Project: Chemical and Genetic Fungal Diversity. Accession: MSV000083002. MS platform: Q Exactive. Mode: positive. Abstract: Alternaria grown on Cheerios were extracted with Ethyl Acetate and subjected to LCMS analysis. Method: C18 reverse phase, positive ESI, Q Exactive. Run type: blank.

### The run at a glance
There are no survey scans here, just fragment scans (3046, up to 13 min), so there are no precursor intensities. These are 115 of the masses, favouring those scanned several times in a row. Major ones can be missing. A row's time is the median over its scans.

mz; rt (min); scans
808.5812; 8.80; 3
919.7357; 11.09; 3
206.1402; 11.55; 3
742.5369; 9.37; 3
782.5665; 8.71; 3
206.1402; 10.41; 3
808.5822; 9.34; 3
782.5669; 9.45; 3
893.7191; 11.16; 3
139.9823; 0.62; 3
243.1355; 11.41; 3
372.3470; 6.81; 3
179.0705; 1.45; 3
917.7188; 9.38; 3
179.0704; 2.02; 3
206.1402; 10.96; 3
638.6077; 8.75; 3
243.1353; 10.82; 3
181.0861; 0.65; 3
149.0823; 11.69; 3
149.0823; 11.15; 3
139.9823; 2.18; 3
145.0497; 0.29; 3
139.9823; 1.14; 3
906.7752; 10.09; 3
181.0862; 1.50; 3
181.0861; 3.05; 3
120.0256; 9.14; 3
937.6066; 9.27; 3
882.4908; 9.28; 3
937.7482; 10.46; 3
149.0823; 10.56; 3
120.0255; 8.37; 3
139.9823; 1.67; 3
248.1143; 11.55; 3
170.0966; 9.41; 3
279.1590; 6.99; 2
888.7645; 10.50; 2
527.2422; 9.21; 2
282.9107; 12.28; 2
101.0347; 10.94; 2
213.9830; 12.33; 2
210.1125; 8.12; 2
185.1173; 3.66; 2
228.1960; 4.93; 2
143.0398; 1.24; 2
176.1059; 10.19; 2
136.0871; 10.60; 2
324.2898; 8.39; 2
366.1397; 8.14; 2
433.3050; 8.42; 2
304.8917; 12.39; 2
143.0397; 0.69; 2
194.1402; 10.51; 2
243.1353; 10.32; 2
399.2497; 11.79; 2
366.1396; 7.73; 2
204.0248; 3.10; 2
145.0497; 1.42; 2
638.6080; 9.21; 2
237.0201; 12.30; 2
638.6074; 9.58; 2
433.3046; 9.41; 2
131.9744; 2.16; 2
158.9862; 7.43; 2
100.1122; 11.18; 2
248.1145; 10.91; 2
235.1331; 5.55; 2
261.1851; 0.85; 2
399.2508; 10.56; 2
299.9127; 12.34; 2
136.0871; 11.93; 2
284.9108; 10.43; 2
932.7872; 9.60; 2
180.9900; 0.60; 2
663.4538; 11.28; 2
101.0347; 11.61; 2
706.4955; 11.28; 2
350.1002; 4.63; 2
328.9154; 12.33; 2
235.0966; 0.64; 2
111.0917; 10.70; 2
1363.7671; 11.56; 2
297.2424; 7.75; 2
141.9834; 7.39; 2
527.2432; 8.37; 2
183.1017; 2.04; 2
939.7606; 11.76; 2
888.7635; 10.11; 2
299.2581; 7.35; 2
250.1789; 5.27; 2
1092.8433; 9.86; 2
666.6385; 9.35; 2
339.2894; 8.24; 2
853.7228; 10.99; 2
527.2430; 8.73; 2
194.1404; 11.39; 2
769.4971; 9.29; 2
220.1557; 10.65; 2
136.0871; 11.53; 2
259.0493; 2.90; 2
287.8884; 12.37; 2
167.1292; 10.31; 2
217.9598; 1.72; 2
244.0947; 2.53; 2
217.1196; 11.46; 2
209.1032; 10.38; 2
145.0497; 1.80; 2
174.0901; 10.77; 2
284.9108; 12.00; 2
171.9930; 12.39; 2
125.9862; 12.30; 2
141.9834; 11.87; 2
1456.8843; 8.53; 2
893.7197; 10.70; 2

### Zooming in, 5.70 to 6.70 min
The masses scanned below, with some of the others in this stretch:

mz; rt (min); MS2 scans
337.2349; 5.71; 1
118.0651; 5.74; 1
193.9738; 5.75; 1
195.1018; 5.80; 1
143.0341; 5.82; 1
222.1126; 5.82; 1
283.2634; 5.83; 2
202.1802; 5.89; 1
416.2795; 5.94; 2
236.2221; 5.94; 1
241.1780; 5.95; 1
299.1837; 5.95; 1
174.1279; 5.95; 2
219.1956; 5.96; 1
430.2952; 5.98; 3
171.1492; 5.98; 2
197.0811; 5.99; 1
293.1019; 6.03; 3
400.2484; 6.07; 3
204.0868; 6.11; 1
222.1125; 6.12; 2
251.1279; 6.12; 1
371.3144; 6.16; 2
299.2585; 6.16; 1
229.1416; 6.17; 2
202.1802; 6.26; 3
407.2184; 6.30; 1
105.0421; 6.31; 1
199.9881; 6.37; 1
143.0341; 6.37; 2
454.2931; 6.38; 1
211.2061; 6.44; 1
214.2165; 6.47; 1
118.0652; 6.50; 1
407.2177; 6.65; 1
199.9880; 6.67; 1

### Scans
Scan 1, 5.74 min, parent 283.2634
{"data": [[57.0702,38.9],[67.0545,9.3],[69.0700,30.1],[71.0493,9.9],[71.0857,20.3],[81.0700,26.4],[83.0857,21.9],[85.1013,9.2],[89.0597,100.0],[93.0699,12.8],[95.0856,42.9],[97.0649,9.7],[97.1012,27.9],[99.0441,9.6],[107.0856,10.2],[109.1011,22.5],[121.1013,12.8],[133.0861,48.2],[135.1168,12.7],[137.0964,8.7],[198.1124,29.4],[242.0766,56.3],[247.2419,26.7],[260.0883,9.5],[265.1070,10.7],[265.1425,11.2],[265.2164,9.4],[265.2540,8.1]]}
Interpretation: The ion is C18H35O2+. (p = 1.00).
Assigned peaks:
m/z 57.0702 C4H9+
m/z 67.0545 C5H7+
m/z 69.0700 C5H9+
m/z 71.0493 C4H7O+
m/z 71.0857 C5H11+
m/z 81.0700 C6H9+
m/z 83.0857 C6H11+
m/z 85.1013 C6H13+
m/z 93.0699 C7H9+
m/z 95.0856 C7H11+
m/z 97.0649 C6H9O+
m/z 97.1012 C7H13+
m/z 99.0441 C5H7O2+
m/z 107.0856 C8H11+
m/z 109.1011 C8H13+
m/z 121.1013 C9H13+
m/z 135.1168 C10H15+
m/z 137.0964 C9H13O+
m/z 247.2419 C18H31+ loss of 2 H2O

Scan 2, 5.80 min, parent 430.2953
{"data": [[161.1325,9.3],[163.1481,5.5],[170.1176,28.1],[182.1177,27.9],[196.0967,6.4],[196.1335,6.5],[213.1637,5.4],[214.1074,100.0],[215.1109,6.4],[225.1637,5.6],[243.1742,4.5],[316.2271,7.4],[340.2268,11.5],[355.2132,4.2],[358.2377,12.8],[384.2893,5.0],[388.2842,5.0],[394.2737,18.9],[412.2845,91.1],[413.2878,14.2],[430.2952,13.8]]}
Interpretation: Level 2: C26H39NO4 | [M+H]+ | CCC(C)c1c(O)c(C(=O)C2C3C(C)CC(C)CC3C=CC2C2(C)OC2C)c(O)n1C.
Assigned peaks:
m/z 161.1325 C12H17+
m/z 163.1481 C12H19+
m/z 170.1176 C9H16NO2+
m/z 182.1177 C10H16NO2+
m/z 196.0967 C10H14NO3+
m/z 196.1335 C11H18NO2+
m/z 213.1637 C16H21+
m/z 214.1074 C10H16NO4+
m/z 225.1637 C17H21+
m/z 243.1742 C17H23O+
m/z 316.2271 C20H30NO2+
m/z 340.2268 C22H30NO2+ loss of C4H10O2
m/z 358.2377 C22H32NO3+ loss of C4H8O
m/z 384.2893 C25H38NO2+ loss of CH2O2
m/z 388.2842 C24H38NO3+ loss of C2H2O
m/z 394.2737 C26H36NO2+ loss of 2 H2O
m/z 412.2845 C26H38NO3+ loss of H2O
m/z 430.2952 C26H40NO4+ precursor

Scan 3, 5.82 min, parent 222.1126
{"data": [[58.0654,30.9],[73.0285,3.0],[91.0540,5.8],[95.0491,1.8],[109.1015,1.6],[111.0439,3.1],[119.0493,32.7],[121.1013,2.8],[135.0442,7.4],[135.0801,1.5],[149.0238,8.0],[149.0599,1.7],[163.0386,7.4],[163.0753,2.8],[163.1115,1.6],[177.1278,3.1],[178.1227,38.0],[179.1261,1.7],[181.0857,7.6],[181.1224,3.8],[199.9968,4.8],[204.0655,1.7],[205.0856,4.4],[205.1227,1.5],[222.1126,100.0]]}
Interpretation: The ion is C12H16NO3+. (p = 1.00).
Assigned peaks:
m/z 58.0654 C3H8N+
m/z 73.0285 C3H5O2+
m/z 91.0540 C7H7+
m/z 95.0491 C6H7O+
m/z 109.1015 C8H13+
m/z 111.0439 C6H7O2+
m/z 119.0493 C8H7O+
m/z 121.1013 C9H13+
m/z 135.0442 C8H7O2+ loss of C4H9NO
m/z 135.0801 C9H11O+ loss of C3H5NO2
m/z 149.0238 C8H5O3+ loss of C4H11N
m/z 149.0599 C9H9O2+ loss of C3H7NO
m/z 163.0386 C9H7O3+ loss of C3H9N
m/z 163.0753 C10H11O2+ loss of C2H5NO
m/z 163.1115 C11H15O+ loss of CHNO2
m/z 178.1227 C11H16NO+ loss of CO2
m/z 181.0857 C10H13O3+ loss of C2H3N
m/z 205.0856 C12H13O3+ loss of NH3
m/z 222.1126 C12H16NO3+ precursor

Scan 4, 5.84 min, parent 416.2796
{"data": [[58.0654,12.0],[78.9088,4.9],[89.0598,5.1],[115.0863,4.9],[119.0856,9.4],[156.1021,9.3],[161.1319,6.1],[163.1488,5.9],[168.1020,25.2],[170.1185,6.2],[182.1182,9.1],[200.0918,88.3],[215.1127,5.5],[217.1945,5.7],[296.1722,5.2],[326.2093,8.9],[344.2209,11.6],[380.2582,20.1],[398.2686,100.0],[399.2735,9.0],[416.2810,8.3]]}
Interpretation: C25H38NO4+; most likely C25H37NO4 as [M+H]+. No structure assigned. (p = 0.95).
Assigned peaks:
m/z 58.0654 C3H8N+
m/z 119.0856 C9H11+
m/z 156.1021 C8H14NO2+
m/z 161.1319 C12H17+
m/z 163.1488 C12H19+
m/z 168.1020 C9H14NO2+
m/z 170.1185 C9H16NO2+
m/z 182.1182 C10H16NO2+
m/z 200.0918 C9H14NO4+
m/z 217.1945 C16H25+
m/z 344.2209 C21H30NO3+ loss of C4H8O
m/z 380.2582 C25H34NO2+ loss of 2 H2O
m/z 398.2686 C25H36NO3+ loss of H2O
m/z 416.2810 C25H38NO4+ precursor
Ranked candidates for C25H37NO4 [M+H]+:
CC1CC(C)C2C(C=CC(C3(C)OC3C)C2C(=O)C2=C(O)C(C(C)C)N(C)C2=O)C1 (30%)
not listed (70%)

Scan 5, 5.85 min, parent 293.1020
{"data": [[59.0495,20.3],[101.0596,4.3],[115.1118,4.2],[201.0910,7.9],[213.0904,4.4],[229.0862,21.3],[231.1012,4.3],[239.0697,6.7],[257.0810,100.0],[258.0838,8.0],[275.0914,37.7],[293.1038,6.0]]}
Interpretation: Formula C15H16O6, ion [M+H]+. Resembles Altenuene (COc1cc(O)c2c(c1)C1=CC(O)C(O)CC1(C)OC2=O) but not peak for peak; possibly an isomer. Belongs to Organoheterocyclic compounds > Benzopyrans.
Assigned peaks:
m/z 201.0910 C13H13O2+ loss of C2H4O4
m/z 213.0904 C14H13O2+ loss of CH4O4
m/z 229.0862 C14H13O3+ loss of CH2O2 + H2O
m/z 231.1012 C14H15O3+ loss of CH2O3
m/z 239.0697 C15H11O3+ loss of 3 H2O
m/z 257.0810 C15H13O4+ loss of 2 H2O
m/z 275.0914 C15H15O5+ loss of H2O
m/z 293.1038 C15H17O6+ precursor

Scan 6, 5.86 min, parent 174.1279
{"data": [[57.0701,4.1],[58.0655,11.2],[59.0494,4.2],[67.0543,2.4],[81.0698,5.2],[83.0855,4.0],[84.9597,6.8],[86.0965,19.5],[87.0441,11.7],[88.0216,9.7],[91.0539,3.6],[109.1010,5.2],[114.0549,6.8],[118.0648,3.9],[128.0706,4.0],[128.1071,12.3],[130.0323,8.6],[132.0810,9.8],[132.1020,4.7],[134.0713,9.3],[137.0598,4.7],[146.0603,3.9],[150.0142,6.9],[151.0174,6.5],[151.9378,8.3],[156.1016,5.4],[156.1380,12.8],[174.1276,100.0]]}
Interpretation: Ion formula probably C12H16N+.

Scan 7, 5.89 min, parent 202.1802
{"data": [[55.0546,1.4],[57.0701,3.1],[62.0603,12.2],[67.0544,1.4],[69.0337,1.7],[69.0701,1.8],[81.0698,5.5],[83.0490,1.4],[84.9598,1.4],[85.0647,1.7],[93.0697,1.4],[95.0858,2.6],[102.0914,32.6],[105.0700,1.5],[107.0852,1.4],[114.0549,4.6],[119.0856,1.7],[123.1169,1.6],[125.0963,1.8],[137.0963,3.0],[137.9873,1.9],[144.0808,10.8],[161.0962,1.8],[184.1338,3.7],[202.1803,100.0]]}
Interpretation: The ion is C11H24NO2+. (p = 0.99).
Assigned peaks:
m/z 55.0546 C4H7+
m/z 57.0701 C4H9+
m/z 62.0603 C2H8NO+
m/z 67.0544 C5H7+
m/z 69.0337 C4H5O+
m/z 69.0701 C5H9+
m/z 81.0698 C6H9+
m/z 83.0490 C5H7O+
m/z 85.0647 C5H9O+
m/z 93.0697 C7H9+
m/z 95.0858 C7H11+
m/z 102.0914 C5H12NO+
m/z 105.0700 C8H9+
m/z 107.0852 C8H11+
m/z 123.1169 C9H15+
m/z 125.0963 C8H13O+
m/z 202.1803 C11H24NO2+ precursor

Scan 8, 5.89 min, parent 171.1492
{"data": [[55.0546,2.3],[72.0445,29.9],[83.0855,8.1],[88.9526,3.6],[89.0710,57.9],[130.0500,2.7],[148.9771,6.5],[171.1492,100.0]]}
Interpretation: C9H19N2O+; most likely C9H18N2O as [M+H]+. No structure assigned. (p = 0.90).
Assigned peaks:
m/z 55.0546 C4H7+
m/z 72.0445 C3H6NO+ loss of C6H13N
m/z 83.0855 C6H11+ loss of C3H8N2O
m/z 89.0710 C3H9N2O+ loss of C6H10
m/z 171.1492 C9H19N2O+ precursor
Ranked candidates for C9H18N2O [M+H]+:
3-Cyclohexyl-1,1-dimethylurea, CN(C)C(=O)NC1CCCCC1 (37%)
not listed (63%)

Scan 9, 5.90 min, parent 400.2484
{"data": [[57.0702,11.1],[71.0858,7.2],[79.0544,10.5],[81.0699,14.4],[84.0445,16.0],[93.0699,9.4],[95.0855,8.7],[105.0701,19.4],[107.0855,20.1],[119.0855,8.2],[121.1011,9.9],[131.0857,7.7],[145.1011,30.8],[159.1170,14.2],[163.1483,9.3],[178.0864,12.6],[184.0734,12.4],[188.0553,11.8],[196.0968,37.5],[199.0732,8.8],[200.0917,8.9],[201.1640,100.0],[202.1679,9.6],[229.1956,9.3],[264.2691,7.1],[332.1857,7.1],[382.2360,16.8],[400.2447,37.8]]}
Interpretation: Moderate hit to Altersetin, CC=CC=CC1C=CC2CC(C)CCC2C1(C)C(O)=C1C(=O)C(C(C)O)N=C1O; C24H33NO4 as [M+H]+. The formula is firmer than the structure. Could also be CC=CC=CC1C=CC2CC(C)CCC2C1(C)C(=O)c1c(O)[nH]c(C(C)O)c1O. Class: Pyrrolines.
Assigned peaks:
m/z 79.0544 C6H7+
m/z 81.0699 C6H9+
m/z 84.0445 C4H6NO+
m/z 93.0699 C7H9+
m/z 95.0855 C7H11+
m/z 105.0701 C8H9+
m/z 107.0855 C8H11+
m/z 119.0855 C9H11+
m/z 121.1011 C9H13+
m/z 131.0857 C10H11+
m/z 145.1011 C11H13+
m/z 159.1170 C12H15+
m/z 163.1483 C12H19+
m/z 178.0864 C10H12NO2+
m/z 196.0968 C10H14NO3+
m/z 201.1640 C15H21+
m/z 332.1857 C19H26NO4+ loss of C5H8
m/z 400.2447 C24H34NO4+ precursor

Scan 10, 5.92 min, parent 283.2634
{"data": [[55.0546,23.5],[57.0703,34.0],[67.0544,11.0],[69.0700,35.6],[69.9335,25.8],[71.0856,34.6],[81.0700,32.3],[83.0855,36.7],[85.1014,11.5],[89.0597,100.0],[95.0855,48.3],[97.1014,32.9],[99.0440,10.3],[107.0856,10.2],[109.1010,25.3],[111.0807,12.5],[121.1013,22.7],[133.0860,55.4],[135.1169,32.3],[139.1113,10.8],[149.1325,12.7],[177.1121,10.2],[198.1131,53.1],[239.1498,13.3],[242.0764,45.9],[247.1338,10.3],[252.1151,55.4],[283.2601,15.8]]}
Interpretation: The ion is C18H35O2+. (p = 1.00).
Assigned peaks:
m/z 55.0546 C4H7+
m/z 57.0703 C4H9+
m/z 67.0544 C5H7+
m/z 69.0700 C5H9+
m/z 71.0856 C5H11+
m/z 81.0700 C6H9+
m/z 83.0855 C6H11+
m/z 85.1014 C6H13+
m/z 95.0855 C7H11+
m/z 97.1014 C7H13+
m/z 99.0440 C5H7O2+
m/z 107.0856 C8H11+
m/z 109.1010 C8H13+
m/z 111.0807 C7H11O+
m/z 121.1013 C9H13+
m/z 135.1169 C10H15+
m/z 139.1113 C9H15O+
m/z 149.1325 C11H17+
m/z 283.2601 C18H35O2+ precursor

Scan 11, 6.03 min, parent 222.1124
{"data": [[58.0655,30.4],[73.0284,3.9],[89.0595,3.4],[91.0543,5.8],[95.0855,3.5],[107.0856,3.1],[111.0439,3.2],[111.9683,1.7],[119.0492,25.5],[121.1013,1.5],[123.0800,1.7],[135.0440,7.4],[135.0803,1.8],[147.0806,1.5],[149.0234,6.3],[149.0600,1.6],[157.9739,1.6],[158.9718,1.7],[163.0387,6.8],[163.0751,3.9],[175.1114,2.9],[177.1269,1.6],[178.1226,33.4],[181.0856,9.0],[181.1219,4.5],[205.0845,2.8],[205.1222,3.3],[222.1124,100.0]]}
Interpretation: The ion is C12H16NO3+. (p = 0.99).
Assigned peaks:
m/z 58.0655 C3H8N+
m/z 73.0284 C3H5O2+
m/z 91.0543 C7H7+
m/z 95.0855 C7H11+
m/z 107.0856 C8H11+
m/z 111.0439 C6H7O2+
m/z 119.0492 C8H7O+
m/z 121.1013 C9H13+
m/z 123.0800 C8H11O+ loss of C4H5NO2
m/z 135.0440 C8H7O2+ loss of C4H9NO
m/z 135.0803 C9H11O+ loss of C3H5NO2
m/z 147.0806 C10H11O+ loss of C2H5NO2
m/z 149.0234 C8H5O3+ loss of C4H11N
m/z 149.0600 C9H9O2+ loss of C3H7NO
m/z 163.0387 C9H7O3+ loss of C3H9N
m/z 163.0751 C10H11O2+ loss of C2H5NO
m/z 178.1226 C11H16NO+ loss of CO2
m/z 181.0856 C10H13O3+ loss of C2H3N
m/z 222.1124 C12H16NO3+ precursor

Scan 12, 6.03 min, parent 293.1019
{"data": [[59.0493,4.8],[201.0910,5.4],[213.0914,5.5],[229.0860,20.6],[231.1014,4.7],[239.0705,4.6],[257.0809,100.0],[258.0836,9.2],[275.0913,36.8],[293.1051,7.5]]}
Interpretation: C15H16O6, seen as [M+H]+. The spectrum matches Altenuene, C1=C2c3cc(OC)cc(O)c3C(=O)OC2(C)CC(O)C1O (MSI level 2). Class: Organoheterocyclic compounds / Benzopyrans.
Assigned peaks:
m/z 213.0914 C14H13O2+ loss of CH4O4
m/z 229.0860 C14H13O3+ loss of CH2O2 + H2O
m/z 231.1014 C14H15O3+ loss of CH2O3
m/z 239.0705 C15H11O3+ loss of 3 H2O
m/z 257.0809 C15H13O4+ loss of 2 H2O
m/z 275.0913 C15H15O5+ loss of H2O
m/z 293.1051 C15H17O6+ precursor

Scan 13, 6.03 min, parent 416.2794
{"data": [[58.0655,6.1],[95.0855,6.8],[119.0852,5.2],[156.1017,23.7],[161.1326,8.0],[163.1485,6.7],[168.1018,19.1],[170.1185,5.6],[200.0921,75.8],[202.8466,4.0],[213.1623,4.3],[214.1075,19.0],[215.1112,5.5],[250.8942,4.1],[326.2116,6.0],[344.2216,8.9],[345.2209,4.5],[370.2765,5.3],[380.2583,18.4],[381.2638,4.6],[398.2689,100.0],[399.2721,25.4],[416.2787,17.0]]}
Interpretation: C25H38NO4+; most likely C25H37NO4 as [M+H]+. No structure assigned. (p = 0.96).
Assigned peaks:
m/z 58.0655 C3H8N+
m/z 95.0855 C7H11+
m/z 119.0852 C9H11+
m/z 156.1017 C8H14NO2+
m/z 161.1326 C12H17+
m/z 163.1485 C12H19+
m/z 168.1018 C9H14NO2+
m/z 170.1185 C9H16NO2+
m/z 200.0921 C9H14NO4+
m/z 214.1075 C10H16NO4+
m/z 326.2116 C21H28NO2+ loss of C4H10O2
m/z 344.2216 C21H30NO3+ loss of C4H8O
m/z 345.2209 C25H29O+
m/z 380.2583 C25H34NO2+ loss of 2 H2O
m/z 398.2689 C25H36NO3+ loss of H2O
m/z 416.2787 C25H38NO4+ precursor
Ranked candidates for C25H37NO4 [M+H]+:
CC1CC(C)C2C(C=CC(C3(C)OC3C)C2C(=O)C2=C(O)C(C(C)C)N(C)C2=O)C1 (30%)
not listed (70%)

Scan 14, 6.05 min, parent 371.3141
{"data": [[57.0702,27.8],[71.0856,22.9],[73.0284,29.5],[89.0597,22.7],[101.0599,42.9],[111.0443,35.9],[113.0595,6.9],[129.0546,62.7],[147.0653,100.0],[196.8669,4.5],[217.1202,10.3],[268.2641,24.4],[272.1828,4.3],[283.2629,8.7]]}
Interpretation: Tentative: Di(2-ethylhexyl) adipate (C22H42O4, [M+H]+), CCCCC(CC)COC(=O)CCCCC(=O)OCC(CC)CCCC, or a close isomer. Belongs to Lipids and lipid-like molecules / Fatty Acyls.
Assigned peaks:
m/z 57.0702 C4H9+
m/z 71.0856 C5H11+
m/z 101.0599 C5H9O2+
m/z 111.0443 C6H7O2+
m/z 129.0546 C6H9O3+
m/z 147.0653 C6H11O4+

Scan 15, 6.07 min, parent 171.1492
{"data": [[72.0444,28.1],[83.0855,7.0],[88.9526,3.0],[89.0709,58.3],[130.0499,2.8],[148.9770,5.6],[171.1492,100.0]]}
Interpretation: C9H19N2O+; most likely C9H18N2O as [M+H]+. No structure assigned. (p = 0.91).
Assigned peaks:
m/z 72.0444 C3H6NO+ loss of C6H13N
m/z 83.0855 C6H11+ loss of C3H8N2O
m/z 89.0709 C3H9N2O+ loss of C6H10
m/z 171.1492 C9H19N2O+ precursor
Ranked candidates for C9H18N2O [M+H]+:
3-Cyclohexyl-1,1-dimethylurea, CN(C)C(=O)NC1CCCCC1 (37%)
not listed (63%)

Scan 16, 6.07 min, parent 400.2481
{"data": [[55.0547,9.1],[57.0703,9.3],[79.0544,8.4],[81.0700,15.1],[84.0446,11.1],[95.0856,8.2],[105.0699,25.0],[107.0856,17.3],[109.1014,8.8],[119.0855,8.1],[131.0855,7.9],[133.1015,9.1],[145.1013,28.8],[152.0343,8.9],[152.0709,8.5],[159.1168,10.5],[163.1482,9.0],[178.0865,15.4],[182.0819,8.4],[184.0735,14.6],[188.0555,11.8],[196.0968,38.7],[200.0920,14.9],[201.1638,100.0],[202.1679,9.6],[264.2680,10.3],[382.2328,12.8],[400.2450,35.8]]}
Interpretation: Level 3: C24H33NO4 | [M+H]+ | Altersetin or isomer | CC=CC=CC1C=CC2CC(C)CCC2C1(C)C(O)=C1C(=O)C(C(C)O)N=C1O Alternative with the same formula: CC=CC=CC1C=CC2CC(C)CCC2C1(C)C(=O)c1c(O)[nH]c(C(C)O)c1O. Compound class: Organoheterocyclic compounds > Pyrrolines.
Assigned peaks:
m/z 79.0544 C6H7+
m/z 81.0700 C6H9+
m/z 84.0446 C4H6NO+
m/z 95.0856 C7H11+
m/z 105.0699 C8H9+
m/z 107.0856 C8H11+
m/z 109.1014 C8H13+
m/z 119.0855 C9H11+
m/z 131.0855 C10H11+
m/z 133.1015 C10H13+
m/z 145.1013 C11H13+
m/z 152.0343 C7H6NO3+
m/z 152.0709 C8H10NO2+
m/z 159.1168 C12H15+
m/z 163.1482 C12H19+
m/z 178.0865 C10H12NO2+
m/z 182.0819 C9H12NO3+
m/z 196.0968 C10H14NO3+
m/z 201.1638 C15H21+
m/z 400.2450 C24H34NO4+ precursor

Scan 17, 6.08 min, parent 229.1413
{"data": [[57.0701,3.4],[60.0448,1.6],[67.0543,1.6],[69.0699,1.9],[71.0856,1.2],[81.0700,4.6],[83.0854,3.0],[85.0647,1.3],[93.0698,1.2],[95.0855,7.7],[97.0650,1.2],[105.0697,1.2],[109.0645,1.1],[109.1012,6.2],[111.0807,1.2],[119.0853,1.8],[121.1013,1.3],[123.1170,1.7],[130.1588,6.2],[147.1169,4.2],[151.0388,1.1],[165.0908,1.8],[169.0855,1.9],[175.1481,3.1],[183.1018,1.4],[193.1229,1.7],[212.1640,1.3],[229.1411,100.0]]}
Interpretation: The ion is C10H22NaO4+. Possibly formed in the source. (p = 0.93).
Assigned peaks:
m/z 57.0701 C4H9+
m/z 67.0543 C5H7+
m/z 69.0699 C5H9+
m/z 71.0856 C5H11+
m/z 81.0700 C6H9+
m/z 83.0854 C6H11+
m/z 85.0647 C5H9O+
m/z 93.0698 C7H9+
m/z 95.0855 C7H11+
m/z 97.0650 C6H9O+
m/z 105.0697 C8H9+
m/z 109.0645 C7H9O+
m/z 109.1012 C8H13+
m/z 111.0807 C7H11O+
m/z 119.0853 C9H11+
m/z 121.1013 C9H13+
m/z 123.1170 C9H15+
m/z 229.1411 C10H22NaO4+ precursor

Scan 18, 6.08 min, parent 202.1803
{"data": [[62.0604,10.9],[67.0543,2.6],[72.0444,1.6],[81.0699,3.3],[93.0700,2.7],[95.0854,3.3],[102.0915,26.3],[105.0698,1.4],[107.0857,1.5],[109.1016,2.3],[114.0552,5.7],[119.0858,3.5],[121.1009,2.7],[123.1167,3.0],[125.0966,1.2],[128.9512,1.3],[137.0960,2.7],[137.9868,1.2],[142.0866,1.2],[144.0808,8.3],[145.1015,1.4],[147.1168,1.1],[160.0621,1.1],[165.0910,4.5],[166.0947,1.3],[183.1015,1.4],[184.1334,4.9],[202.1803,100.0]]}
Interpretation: The ion is C11H24NO2+. (p = 0.99).
Assigned peaks:
m/z 62.0604 C2H8NO+
m/z 67.0543 C5H7+
m/z 72.0444 C3H6NO+
m/z 81.0699 C6H9+
m/z 93.0700 C7H9+
m/z 95.0854 C7H11+
m/z 102.0915 C5H12NO+
m/z 105.0698 C8H9+
m/z 107.0857 C8H11+
m/z 109.1016 C8H13+
m/z 121.1009 C9H13+
m/z 123.1167 C9H15+
m/z 125.0966 C8H13O+
m/z 202.1803 C11H24NO2+ precursor

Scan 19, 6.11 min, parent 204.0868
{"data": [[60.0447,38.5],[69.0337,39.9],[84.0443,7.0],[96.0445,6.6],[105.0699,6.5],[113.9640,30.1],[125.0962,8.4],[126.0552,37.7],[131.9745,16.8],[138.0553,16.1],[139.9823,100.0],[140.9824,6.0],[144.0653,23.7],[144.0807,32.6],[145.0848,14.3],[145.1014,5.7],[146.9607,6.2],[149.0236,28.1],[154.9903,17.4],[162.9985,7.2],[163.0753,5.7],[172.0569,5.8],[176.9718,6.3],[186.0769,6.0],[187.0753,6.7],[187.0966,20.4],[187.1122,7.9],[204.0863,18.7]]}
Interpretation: The ion is C8H14NO5+.

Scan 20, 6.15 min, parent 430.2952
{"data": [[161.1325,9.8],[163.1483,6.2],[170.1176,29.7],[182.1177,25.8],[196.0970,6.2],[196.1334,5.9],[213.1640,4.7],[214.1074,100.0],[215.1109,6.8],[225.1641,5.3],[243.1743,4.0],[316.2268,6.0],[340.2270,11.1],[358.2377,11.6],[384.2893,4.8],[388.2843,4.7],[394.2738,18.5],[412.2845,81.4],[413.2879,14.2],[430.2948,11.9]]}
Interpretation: Level 2: C26H39NO4 | [M+H]+ | CCC(C)c1c(O)c(C(=O)C2C3C(C)CC(C)CC3C=CC2C2(C)OC2C)c(O)n1C.
Assigned peaks:
m/z 161.1325 C12H17+
m/z 163.1483 C12H19+
m/z 170.1176 C9H16NO2+
m/z 182.1177 C10H16NO2+
m/z 196.0970 C10H14NO3+
m/z 196.1334 C11H18NO2+
m/z 213.1640 C16H21+
m/z 214.1074 C10H16NO4+
m/z 225.1641 C17H21+
m/z 243.1743 C17H23O+
m/z 316.2268 C20H30NO2+
m/z 340.2270 C22H30NO2+ loss of C4H10O2
m/z 358.2377 C22H32NO3+ loss of C4H8O
m/z 384.2893 C25H38NO2+ loss of CH2O2
m/z 388.2843 C24H38NO3+ loss of C2H2O
m/z 394.2738 C26H36NO2+ loss of 2 H2O
m/z 412.2845 C26H38NO3+ loss of H2O
m/z 430.2948 C26H40NO4+ precursor

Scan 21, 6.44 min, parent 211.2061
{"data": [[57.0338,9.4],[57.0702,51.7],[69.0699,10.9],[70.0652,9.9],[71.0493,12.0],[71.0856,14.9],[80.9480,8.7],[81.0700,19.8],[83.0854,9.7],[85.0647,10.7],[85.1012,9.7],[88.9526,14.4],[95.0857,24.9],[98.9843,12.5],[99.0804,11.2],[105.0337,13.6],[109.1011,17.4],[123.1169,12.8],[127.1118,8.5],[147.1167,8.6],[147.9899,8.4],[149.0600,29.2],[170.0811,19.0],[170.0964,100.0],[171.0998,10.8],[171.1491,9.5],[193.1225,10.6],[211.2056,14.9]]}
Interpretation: Ion formula probably C14H27O+. Possibly formed in the source.

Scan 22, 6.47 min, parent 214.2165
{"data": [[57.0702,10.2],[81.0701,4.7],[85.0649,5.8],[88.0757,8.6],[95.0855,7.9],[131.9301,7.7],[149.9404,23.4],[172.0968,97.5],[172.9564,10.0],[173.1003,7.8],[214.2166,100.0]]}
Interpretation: Ion formula probably C13H28NO+.

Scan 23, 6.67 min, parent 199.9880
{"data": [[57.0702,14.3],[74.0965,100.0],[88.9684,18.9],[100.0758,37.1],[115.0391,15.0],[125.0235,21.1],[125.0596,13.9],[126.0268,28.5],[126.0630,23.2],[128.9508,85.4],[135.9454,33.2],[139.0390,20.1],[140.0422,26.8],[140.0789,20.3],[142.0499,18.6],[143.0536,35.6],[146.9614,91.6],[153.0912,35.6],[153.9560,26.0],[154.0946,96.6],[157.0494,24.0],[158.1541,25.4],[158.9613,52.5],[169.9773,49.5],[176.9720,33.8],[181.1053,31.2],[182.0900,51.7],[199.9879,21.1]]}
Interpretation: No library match. Formula: undetermined. Losses from the precursor: CH2O to 169.9773. Low-mass fragments fit 125.0235 C6H5O3+.

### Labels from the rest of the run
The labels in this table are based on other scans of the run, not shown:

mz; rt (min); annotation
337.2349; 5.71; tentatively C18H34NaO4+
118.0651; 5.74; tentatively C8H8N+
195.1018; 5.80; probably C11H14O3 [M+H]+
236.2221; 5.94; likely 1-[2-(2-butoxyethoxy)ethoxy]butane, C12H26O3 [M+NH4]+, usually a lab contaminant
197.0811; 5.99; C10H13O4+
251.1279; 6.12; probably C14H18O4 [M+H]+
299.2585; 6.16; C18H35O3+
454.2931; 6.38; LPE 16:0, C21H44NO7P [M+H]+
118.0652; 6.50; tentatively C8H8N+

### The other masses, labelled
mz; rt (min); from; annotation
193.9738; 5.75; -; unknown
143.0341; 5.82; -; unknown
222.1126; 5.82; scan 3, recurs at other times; C12H16NO3+ (perhaps background, or a peak's tail)
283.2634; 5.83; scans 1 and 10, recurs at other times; C18H35O2+ (perhaps background, or a peak's tail)
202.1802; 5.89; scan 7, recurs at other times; C11H24NO2+ (perhaps background, or a peak's tail)
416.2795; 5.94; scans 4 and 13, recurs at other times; probably C25H37NO4 [M+H]+ (perhaps background, or a peak's tail)
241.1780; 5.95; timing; probably [M+Na]+ of the molecule that gives 236.2221 (likely 1-[2-(2-butoxyethoxy)ethoxy]butane), usually a lab contaminant
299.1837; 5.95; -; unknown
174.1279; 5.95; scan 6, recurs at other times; tentatively C12H16N+ (perhaps background, or a peak's tail)
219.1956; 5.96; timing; probably [M+H]+ of the molecule that gives 236.2221 (likely 1-[2-(2-butoxyethoxy)ethoxy]butane), usually a lab contaminant
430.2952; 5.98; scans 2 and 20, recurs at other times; putatively CCC(C)c1c(O)c(C(=O)C2C3C(C)CC(C)CC3C=CC2C2(C)OC2C)c(O)n1C, C26H39NO4 [M+H]+ (perhaps background, or a peak's tail)
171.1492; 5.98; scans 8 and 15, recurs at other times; probably C9H18N2O [M+H]+ (perhaps background, or a peak's tail)
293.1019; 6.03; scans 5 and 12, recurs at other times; putatively Altenuene, C15H16O6 [M+H]+ (perhaps background, or a peak's tail)
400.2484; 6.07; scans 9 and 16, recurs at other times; tentatively Altersetin or an isomer, C24H33NO4 [M+H]+ (perhaps background, or a peak's tail)
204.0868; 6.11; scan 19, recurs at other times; probably C8H14NO5+ (perhaps background, or a peak's tail)
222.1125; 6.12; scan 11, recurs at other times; C12H16NO3+ (perhaps background, or a peak's tail)
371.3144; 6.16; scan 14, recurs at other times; tentatively Di(2-ethylhexyl) adipate or an isomer, C22H42O4 [M+H]+, usually a lab contaminant (perhaps background, or a peak's tail)
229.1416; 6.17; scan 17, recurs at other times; probably C10H22NaO4+ (perhaps background, or a peak's tail)
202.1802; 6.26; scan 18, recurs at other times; C11H24NO2+ (perhaps background, or a peak's tail)
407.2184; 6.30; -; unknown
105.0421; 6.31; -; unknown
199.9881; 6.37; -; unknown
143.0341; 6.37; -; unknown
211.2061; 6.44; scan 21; tentatively C14H27O+
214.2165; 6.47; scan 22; tentatively C13H28NO+
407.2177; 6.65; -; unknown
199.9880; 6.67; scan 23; unknown

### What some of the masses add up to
- At 5.94 min, 3 masses probably come from one molecule, likely 1-[2-(2-butoxyethoxy)ethoxy]butane (C12H26O3), usually a lab contaminant: 236.2221 [M+NH4]+, 219.1956 [M+H]+ and 241.1780 [M+Na]+.